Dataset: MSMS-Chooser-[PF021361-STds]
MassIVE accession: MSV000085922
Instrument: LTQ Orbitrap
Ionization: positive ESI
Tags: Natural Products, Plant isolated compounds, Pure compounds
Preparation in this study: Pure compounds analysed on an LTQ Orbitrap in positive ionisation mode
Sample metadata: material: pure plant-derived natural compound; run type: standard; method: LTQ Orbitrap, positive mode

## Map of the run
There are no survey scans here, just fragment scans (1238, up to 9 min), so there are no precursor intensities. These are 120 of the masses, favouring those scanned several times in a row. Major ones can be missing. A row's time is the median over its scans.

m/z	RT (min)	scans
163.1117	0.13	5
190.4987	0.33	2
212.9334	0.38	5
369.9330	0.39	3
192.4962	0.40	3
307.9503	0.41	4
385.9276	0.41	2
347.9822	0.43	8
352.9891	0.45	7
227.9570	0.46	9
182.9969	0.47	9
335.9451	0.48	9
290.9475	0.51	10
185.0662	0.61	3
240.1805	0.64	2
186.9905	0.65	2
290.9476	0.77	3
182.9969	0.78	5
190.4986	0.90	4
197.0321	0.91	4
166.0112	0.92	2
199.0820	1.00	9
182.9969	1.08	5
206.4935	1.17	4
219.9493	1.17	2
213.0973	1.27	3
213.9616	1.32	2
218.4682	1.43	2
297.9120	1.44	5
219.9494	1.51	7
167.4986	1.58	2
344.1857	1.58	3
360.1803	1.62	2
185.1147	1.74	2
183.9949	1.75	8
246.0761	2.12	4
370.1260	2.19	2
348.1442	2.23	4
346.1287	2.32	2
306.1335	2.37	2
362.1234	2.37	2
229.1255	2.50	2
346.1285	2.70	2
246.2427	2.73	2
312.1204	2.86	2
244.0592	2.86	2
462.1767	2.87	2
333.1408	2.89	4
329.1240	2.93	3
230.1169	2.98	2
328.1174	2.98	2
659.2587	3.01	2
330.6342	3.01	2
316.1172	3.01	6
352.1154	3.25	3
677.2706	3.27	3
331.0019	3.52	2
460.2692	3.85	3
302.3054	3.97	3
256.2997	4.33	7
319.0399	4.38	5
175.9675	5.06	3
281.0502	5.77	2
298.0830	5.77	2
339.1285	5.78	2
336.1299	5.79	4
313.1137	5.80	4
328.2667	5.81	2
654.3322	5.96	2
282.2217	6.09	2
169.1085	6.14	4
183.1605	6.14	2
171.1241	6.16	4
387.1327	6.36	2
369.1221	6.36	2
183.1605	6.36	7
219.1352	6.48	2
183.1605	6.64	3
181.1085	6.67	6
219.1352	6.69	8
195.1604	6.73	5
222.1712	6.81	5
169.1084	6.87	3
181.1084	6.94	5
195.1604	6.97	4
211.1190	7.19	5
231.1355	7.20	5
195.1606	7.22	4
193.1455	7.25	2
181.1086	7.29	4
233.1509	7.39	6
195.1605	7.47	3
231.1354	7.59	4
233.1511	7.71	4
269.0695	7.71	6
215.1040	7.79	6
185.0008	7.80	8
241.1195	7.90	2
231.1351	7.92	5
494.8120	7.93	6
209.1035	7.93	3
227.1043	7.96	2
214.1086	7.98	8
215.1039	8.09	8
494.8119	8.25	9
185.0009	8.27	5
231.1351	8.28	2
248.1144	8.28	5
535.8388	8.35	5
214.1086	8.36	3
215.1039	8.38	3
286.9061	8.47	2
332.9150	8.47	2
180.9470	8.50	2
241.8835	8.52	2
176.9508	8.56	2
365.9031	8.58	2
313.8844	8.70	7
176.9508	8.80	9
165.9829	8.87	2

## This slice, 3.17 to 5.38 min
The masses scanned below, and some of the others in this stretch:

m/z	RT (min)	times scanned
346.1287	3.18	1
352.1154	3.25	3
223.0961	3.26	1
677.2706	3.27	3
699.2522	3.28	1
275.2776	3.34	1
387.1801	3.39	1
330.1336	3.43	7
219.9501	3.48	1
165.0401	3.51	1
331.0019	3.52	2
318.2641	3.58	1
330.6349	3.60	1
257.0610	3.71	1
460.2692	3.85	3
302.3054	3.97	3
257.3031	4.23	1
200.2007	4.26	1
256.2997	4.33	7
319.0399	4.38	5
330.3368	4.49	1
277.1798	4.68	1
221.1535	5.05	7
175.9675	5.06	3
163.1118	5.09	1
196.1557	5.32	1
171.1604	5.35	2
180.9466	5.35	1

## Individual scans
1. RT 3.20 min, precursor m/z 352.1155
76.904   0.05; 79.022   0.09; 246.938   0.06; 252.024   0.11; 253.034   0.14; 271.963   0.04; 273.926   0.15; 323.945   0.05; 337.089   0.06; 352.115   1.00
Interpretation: The ion is C18H19NNaO5+. Another ion of the same compound would help confirm this.

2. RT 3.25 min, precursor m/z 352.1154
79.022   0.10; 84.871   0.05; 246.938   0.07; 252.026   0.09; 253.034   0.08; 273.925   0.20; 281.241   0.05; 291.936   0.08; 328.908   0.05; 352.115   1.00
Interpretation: The ion is C18H19NNaO5+. Another ion of the same compound would help confirm this.

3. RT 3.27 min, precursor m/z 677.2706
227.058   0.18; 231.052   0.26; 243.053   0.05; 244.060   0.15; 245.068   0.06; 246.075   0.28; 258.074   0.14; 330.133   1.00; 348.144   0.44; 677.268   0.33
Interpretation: Candidate ion formulas, none certain: C34H42N2NaO11+ 0.15.

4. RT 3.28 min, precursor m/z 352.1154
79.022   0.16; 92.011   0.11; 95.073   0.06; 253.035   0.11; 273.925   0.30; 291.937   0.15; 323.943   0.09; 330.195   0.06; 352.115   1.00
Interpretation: The ion is C18H19NNaO5+. Another ion of the same compound would help confirm this.

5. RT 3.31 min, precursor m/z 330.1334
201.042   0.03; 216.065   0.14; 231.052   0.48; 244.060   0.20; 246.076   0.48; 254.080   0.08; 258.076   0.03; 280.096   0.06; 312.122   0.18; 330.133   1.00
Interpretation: The ion is C18H20NO5+. Estimated probability 1.00. Class: Quinolines and derivatives.
Annotated peaks: 216.065: C12H10NO3+; 244.060: C13H10NO4+ (C5H10O lost); 246.076: C13H12NO4+ (C5H8O lost); 254.080: C15H12NO3+ (C3H8O2 lost); 258.076: C14H12NO4+ (C4H8O lost); 280.096: C17H14NO3+; 312.122: C18H18NO4+ (H2O lost); 330.133: C18H20NO5+ (precursor)

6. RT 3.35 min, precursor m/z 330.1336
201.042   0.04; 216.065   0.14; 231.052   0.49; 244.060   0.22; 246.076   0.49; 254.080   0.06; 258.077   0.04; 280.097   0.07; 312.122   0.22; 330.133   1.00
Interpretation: The ion is C18H20NO5+. Estimated probability 1.00. Class: Quinolines and derivatives.
Annotated peaks: 216.065: C12H10NO3+; 244.060: C13H10NO4+ (C5H10O lost); 246.076: C13H12NO4+ (C5H8O lost); 254.080: C15H12NO3+ (C3H8O2 lost); 258.077: C14H12NO4+ (C4H8O lost); 280.097: C17H14NO3+; 312.122: C18H18NO4+ (H2O lost); 330.133: C18H20NO5+ (precursor)

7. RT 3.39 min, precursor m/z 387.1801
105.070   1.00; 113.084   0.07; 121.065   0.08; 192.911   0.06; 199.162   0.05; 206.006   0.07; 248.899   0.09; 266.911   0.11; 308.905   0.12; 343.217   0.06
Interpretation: Best ion formula, uncertain: C22H27O6+. Another ion of the same compound would help confirm this. Estimated probability 0.80.
Annotated peaks: 105.070: C8H9+; 121.065: C8H9O+

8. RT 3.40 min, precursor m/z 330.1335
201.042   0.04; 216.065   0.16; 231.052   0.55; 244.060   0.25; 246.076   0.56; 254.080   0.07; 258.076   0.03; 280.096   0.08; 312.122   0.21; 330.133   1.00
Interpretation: Ion C18H20NO5+, likely [M+H]+ of C18H19NO5; structure open. Estimated probability 0.97. Class: Quinolines and derivatives.
Chance of each structure: C=C(C)C(O)COc1ccc2c(OC)c3ccoc3nc2c1OC as [M+H]+ (0.18); Evoxine, COc1c2ccoc2nc2c(OC)c(OCC(O)C(C)(C)O)ccc12 as [M+H-H2O]+ (0.07); other (0.75)
Annotated peaks: 216.065: C12H10NO3+; 244.060: C13H10NO4+ (C5H10O lost); 246.076: C13H12NO4+ (C5H8O lost); 254.080: C15H12NO3+ (C3H8O2 lost); 258.076: C14H12NO4+ (C4H8O lost); 280.096: C17H14NO3+; 312.122: C18H18NO4+ (H2O lost); 330.133: C18H20NO5+ (precursor)

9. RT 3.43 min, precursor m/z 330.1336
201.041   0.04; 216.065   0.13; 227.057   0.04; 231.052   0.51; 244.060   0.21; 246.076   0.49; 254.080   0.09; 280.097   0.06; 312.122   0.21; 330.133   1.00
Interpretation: Ion C18H20NO5+, likely [M+H]+ of C18H19NO5; structure open. Estimated probability 0.97. Class: Quinolines and derivatives.
Chance of each structure: C=C(C)C(O)COc1ccc2c(OC)c3ccoc3nc2c1OC as [M+H]+ (0.18); Evoxine, COc1c2ccoc2nc2c(OC)c(OCC(O)C(C)(C)O)ccc12 as [M+H-H2O]+ (0.07); other (0.75)
Annotated peaks: 216.065: C12H10NO3+; 244.060: C13H10NO4+ (C5H10O lost); 246.076: C13H12NO4+ (C5H8O lost); 254.080: C15H12NO3+ (C3H8O2 lost); 280.097: C17H14NO3+; 312.122: C18H18NO4+ (H2O lost); 330.133: C18H20NO5+ (precursor)

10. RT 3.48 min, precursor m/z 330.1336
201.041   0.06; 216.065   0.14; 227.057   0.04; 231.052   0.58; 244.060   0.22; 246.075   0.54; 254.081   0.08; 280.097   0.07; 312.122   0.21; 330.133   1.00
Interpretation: Ion C18H20NO5+, likely [M+H]+ of C18H19NO5; structure open. Estimated probability 0.97. Class: Quinolines and derivatives.
Chance of each structure: C=C(C)C(O)COc1ccc2c(OC)c3ccoc3nc2c1OC as [M+H]+ (0.18); Evoxine, COc1c2ccoc2nc2c(OC)c(OCC(O)C(C)(C)O)ccc12 as [M+H-H2O]+ (0.07); other (0.75)
Annotated peaks: 216.065: C12H10NO3+; 244.060: C13H10NO4+ (C5H10O lost); 246.075: C13H12NO4+ (C5H8O lost); 254.081: C15H12NO3+ (C3H8O2 lost); 280.097: C17H14NO3+; 312.122: C18H18NO4+ (H2O lost); 330.133: C18H20NO5+ (precursor)

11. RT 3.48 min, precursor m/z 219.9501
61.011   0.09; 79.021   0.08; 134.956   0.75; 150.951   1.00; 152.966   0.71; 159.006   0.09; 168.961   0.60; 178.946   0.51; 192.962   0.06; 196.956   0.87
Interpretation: Reads as inorganic or metal-containing ion. Estimated probability 0.80.

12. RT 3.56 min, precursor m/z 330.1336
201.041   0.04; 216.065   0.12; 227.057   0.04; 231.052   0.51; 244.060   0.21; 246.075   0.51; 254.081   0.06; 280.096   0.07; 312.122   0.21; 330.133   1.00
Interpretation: Ion C18H20NO5+, likely [M+H]+ of C18H19NO5; structure open. Estimated probability 0.97. Class: Quinolines and derivatives.
Chance of each structure: C=C(C)C(O)COc1ccc2c(OC)c3ccoc3nc2c1OC as [M+H]+ (0.18); Evoxine, COc1c2ccoc2nc2c(OC)c(OCC(O)C(C)(C)O)ccc12 as [M+H-H2O]+ (0.07); other (0.75)
Annotated peaks: 216.065: C12H10NO3+; 244.060: C13H10NO4+ (C5H10O lost); 246.075: C13H12NO4+ (C5H8O lost); 254.081: C15H12NO3+ (C3H8O2 lost); 280.096: C17H14NO3+; 312.122: C18H18NO4+ (H2O lost); 330.133: C18H20NO5+ (precursor)

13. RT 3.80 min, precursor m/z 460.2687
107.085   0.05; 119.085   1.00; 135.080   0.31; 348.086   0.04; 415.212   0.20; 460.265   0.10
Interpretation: Losses from the precursor: C2H7N to 415.212. Candidate ion formulas, none certain: C26H38NO6+ 0.22. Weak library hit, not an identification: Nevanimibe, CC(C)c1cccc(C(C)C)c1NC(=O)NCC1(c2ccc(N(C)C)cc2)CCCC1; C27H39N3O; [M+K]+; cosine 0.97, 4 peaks.

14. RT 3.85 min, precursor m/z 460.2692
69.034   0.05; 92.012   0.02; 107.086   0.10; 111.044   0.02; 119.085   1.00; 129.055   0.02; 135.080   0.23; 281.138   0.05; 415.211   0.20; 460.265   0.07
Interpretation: Losses from the precursor: C2H7N to 415.211. Small ions: 107.086 C8H11+. Candidate ion formulas, none certain: C26H38NO6+ 0.37. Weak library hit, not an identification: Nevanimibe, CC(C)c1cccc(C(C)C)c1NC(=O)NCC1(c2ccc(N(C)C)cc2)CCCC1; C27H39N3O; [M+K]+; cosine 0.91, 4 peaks.

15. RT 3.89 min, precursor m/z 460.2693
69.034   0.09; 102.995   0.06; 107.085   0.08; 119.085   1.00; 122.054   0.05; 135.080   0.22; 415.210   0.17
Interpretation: Losses from the precursor: C2H7N to 415.210. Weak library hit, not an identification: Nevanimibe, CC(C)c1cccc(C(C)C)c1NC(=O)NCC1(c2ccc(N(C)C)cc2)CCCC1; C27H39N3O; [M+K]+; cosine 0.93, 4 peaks.

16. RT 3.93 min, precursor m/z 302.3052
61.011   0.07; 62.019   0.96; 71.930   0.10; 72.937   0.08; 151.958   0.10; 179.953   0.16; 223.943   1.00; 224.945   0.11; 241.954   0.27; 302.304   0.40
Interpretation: The ion is C18H40NO2+. Some main peaks are unassigned, so the spectrum may be mixed.

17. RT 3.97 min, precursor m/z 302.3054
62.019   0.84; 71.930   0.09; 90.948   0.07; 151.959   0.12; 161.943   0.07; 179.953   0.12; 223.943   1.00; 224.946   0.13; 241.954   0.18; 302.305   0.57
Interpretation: The ion is C18H40NO2+. Some main peaks are unassigned, so the spectrum may be mixed.

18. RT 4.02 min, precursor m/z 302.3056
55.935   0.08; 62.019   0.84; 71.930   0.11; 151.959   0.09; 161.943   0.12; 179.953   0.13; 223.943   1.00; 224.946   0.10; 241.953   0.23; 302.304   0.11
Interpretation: The ion is C18H40NO2+. Some main peaks are unassigned, so the spectrum may be mixed.

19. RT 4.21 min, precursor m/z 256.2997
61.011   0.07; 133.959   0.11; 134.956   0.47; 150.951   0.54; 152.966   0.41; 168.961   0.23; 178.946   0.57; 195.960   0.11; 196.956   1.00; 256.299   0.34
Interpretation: Best ion formula, uncertain: C17H38N+. Some main peaks are unassigned, so the spectrum may be mixed.

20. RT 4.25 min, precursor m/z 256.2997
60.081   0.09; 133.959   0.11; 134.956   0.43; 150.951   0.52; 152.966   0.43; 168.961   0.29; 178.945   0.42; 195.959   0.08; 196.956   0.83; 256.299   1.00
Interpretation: Best ion formula, uncertain: C17H38N+. Some main peaks are unassigned, so the spectrum may be mixed.

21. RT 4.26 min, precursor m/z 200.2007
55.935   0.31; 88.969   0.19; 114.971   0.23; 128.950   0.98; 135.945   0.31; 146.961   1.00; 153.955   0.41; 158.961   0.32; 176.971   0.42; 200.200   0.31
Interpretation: Best ion formula, uncertain: C12H26NO+. Some main peaks are unassigned, so the spectrum may be mixed.

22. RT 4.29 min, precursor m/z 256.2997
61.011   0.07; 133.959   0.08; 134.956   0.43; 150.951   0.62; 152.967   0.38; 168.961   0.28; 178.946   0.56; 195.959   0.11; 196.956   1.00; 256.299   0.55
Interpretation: Best ion formula, uncertain: C17H38N+. Some main peaks are unassigned, so the spectrum may be mixed.

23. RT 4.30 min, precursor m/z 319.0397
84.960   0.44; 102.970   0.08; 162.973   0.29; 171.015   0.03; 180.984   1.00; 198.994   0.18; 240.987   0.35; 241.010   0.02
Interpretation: Reads as inorganic or metal-containing ion. Estimated probability 0.80.

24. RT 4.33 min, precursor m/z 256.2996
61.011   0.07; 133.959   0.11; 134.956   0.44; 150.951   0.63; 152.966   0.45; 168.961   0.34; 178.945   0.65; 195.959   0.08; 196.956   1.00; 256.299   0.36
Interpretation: Best ion formula, uncertain: C17H38N+. Some main peaks are unassigned, so the spectrum may be mixed.

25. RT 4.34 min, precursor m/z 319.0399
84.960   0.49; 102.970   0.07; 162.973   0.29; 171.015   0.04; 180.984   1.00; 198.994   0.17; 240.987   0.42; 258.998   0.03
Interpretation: Reads as inorganic or metal-containing ion. Estimated probability 0.80.

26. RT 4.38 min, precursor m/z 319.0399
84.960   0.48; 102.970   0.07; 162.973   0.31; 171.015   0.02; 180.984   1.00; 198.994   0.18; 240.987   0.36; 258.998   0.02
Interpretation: Reads as inorganic or metal-containing ion. Estimated probability 0.80.

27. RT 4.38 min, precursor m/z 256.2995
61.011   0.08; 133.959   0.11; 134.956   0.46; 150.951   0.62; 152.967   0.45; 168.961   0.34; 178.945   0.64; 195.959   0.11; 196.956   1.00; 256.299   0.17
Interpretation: Best ion formula, uncertain: C17H38N+. Some main peaks are unassigned, so the spectrum may be mixed.

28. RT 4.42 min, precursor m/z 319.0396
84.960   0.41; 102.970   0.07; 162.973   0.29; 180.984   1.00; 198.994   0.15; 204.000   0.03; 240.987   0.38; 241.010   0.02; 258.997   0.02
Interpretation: Reads as inorganic or metal-containing ion. Estimated probability 0.80.

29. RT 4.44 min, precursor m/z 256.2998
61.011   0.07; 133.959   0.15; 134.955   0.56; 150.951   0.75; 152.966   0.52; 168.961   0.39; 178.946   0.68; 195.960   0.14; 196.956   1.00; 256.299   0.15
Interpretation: Best ion formula, uncertain: C17H38N+. Some main peaks are unassigned, so the spectrum may be mixed.

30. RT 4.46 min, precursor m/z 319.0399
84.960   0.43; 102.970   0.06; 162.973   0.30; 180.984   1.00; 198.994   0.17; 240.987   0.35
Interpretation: Reads as inorganic or metal-containing ion. Estimated probability 0.80.

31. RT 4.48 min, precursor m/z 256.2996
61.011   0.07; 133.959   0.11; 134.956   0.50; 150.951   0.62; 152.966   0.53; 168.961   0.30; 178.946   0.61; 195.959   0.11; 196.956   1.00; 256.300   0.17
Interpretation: Best ion formula, uncertain: C17H38N+. Some main peaks are unassigned, so the spectrum may be mixed.

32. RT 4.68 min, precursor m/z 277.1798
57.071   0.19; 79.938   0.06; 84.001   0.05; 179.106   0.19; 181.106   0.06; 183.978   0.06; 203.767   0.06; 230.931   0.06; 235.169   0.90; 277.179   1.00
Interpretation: Tentatively (2,6-ditert-butyl-4-formylphenyl) acetate, CC(=O)Oc1c(C(C)(C)C)cc(C=O)cc1C(C)(C)C or a related isomer (C17H24O3, [M+H]+). Estimated probability 0.50.
Chance of each structure for C17H24O3 [M+H]+: (2,6-ditert-butyl-4-formylphenyl) acetate, CC(=O)Oc1c(C(C)(C)C)cc(C=O)cc1C(C)(C)C (0.38); (2,4-ditert-butyl-6-formylphenyl) acetate, CC(=O)Oc1c(C=O)cc(C(C)(C)C)cc1C(C)(C)C (0.05); (3,6-ditert-butyl-2-formylphenyl) acetate, CC(=O)Oc1c(C(C)(C)C)ccc(C(C)(C)C)c1C=O (0.03); CC(=O)OC=C1C=C(C(C)(C)C)C(=O)C(C(C)(C)C)=C1 (0.03); other (0.51)
Annotated peaks: 57.071: C4H9+; 179.106: C11H15O2+ (C6H10O lost); 235.169: C15H23O2+ (C2H2O lost); 277.179: C17H25O3+ (precursor)

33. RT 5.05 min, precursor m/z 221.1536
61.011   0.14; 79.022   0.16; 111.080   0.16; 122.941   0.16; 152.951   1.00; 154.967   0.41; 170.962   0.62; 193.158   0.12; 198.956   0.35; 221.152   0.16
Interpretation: Best ion formula, uncertain: C14H21O2+. The call may need more than this one scan. Some main peaks are unassigned, so the spectrum may be mixed.

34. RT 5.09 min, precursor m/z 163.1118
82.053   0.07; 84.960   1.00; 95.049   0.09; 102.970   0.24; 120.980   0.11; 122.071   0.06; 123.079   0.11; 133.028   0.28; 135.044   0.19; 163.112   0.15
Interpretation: Best ion formula, uncertain: C11H15O+. The call may need more than this one scan.

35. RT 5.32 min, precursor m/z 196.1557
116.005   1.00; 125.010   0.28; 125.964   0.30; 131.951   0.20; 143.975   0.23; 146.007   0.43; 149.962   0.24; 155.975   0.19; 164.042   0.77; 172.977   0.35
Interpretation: Best ion formula, uncertain: C9H18N5+. This scan alone may not settle the call. Some main peaks are unassigned, so the spectrum may be mixed.

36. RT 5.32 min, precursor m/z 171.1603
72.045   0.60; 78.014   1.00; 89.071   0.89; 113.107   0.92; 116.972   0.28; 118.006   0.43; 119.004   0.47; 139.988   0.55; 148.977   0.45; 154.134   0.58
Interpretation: Ion C8H19N4+, likely [M+H]+ of C8H18N4; structure open. Some main peaks are unassigned, so the spectrum may be mixed.

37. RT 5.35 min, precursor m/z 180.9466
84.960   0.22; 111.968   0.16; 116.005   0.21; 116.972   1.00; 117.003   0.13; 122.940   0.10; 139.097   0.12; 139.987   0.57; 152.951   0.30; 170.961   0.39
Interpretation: Losses from the precursor: CO to 152.951.

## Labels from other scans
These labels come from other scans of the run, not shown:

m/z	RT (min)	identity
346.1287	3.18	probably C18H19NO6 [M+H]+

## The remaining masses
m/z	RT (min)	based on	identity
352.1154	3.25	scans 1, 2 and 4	probably C18H19NNaO5+
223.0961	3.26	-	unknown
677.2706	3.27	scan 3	unknown
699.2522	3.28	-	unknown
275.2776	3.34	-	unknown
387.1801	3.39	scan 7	tentatively C22H27O6+
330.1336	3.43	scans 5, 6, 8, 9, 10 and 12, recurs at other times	probably C18H19NO5 [M+H]+ (perhaps background, or a peak's tail)
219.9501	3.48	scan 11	probably an inorganic or metal-containing ion
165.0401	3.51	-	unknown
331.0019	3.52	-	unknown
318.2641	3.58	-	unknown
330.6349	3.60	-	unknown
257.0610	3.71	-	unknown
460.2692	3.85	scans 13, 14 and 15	unknown
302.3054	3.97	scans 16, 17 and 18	probably C18H40NO2+ (the spectrum may be mixed)
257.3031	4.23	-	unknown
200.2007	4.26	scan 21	tentatively C12H26NO+ (the spectrum may be mixed)
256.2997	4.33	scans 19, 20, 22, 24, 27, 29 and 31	tentatively C17H38N+ (the spectrum may be mixed)
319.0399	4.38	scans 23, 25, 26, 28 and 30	probably an inorganic or metal-containing ion
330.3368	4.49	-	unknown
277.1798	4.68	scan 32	tentatively (2,6-ditert-butyl-4-formylphenyl) acetate or an isomer, C17H24O3 [M+H]+, usually a lab contaminant
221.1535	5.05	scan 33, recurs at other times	tentatively C14H21O2+ (the spectrum may be mixed) (perhaps background, or a peak's tail)
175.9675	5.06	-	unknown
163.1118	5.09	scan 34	tentatively C11H15O+
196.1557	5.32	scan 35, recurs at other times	tentatively C9H18N5+ (the spectrum may be mixed) (perhaps background, or a peak's tail)
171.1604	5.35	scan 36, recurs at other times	probably C8H18N4 [M+H]+ (the spectrum may be mixed) (perhaps background, or a peak's tail)
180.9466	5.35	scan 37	unknown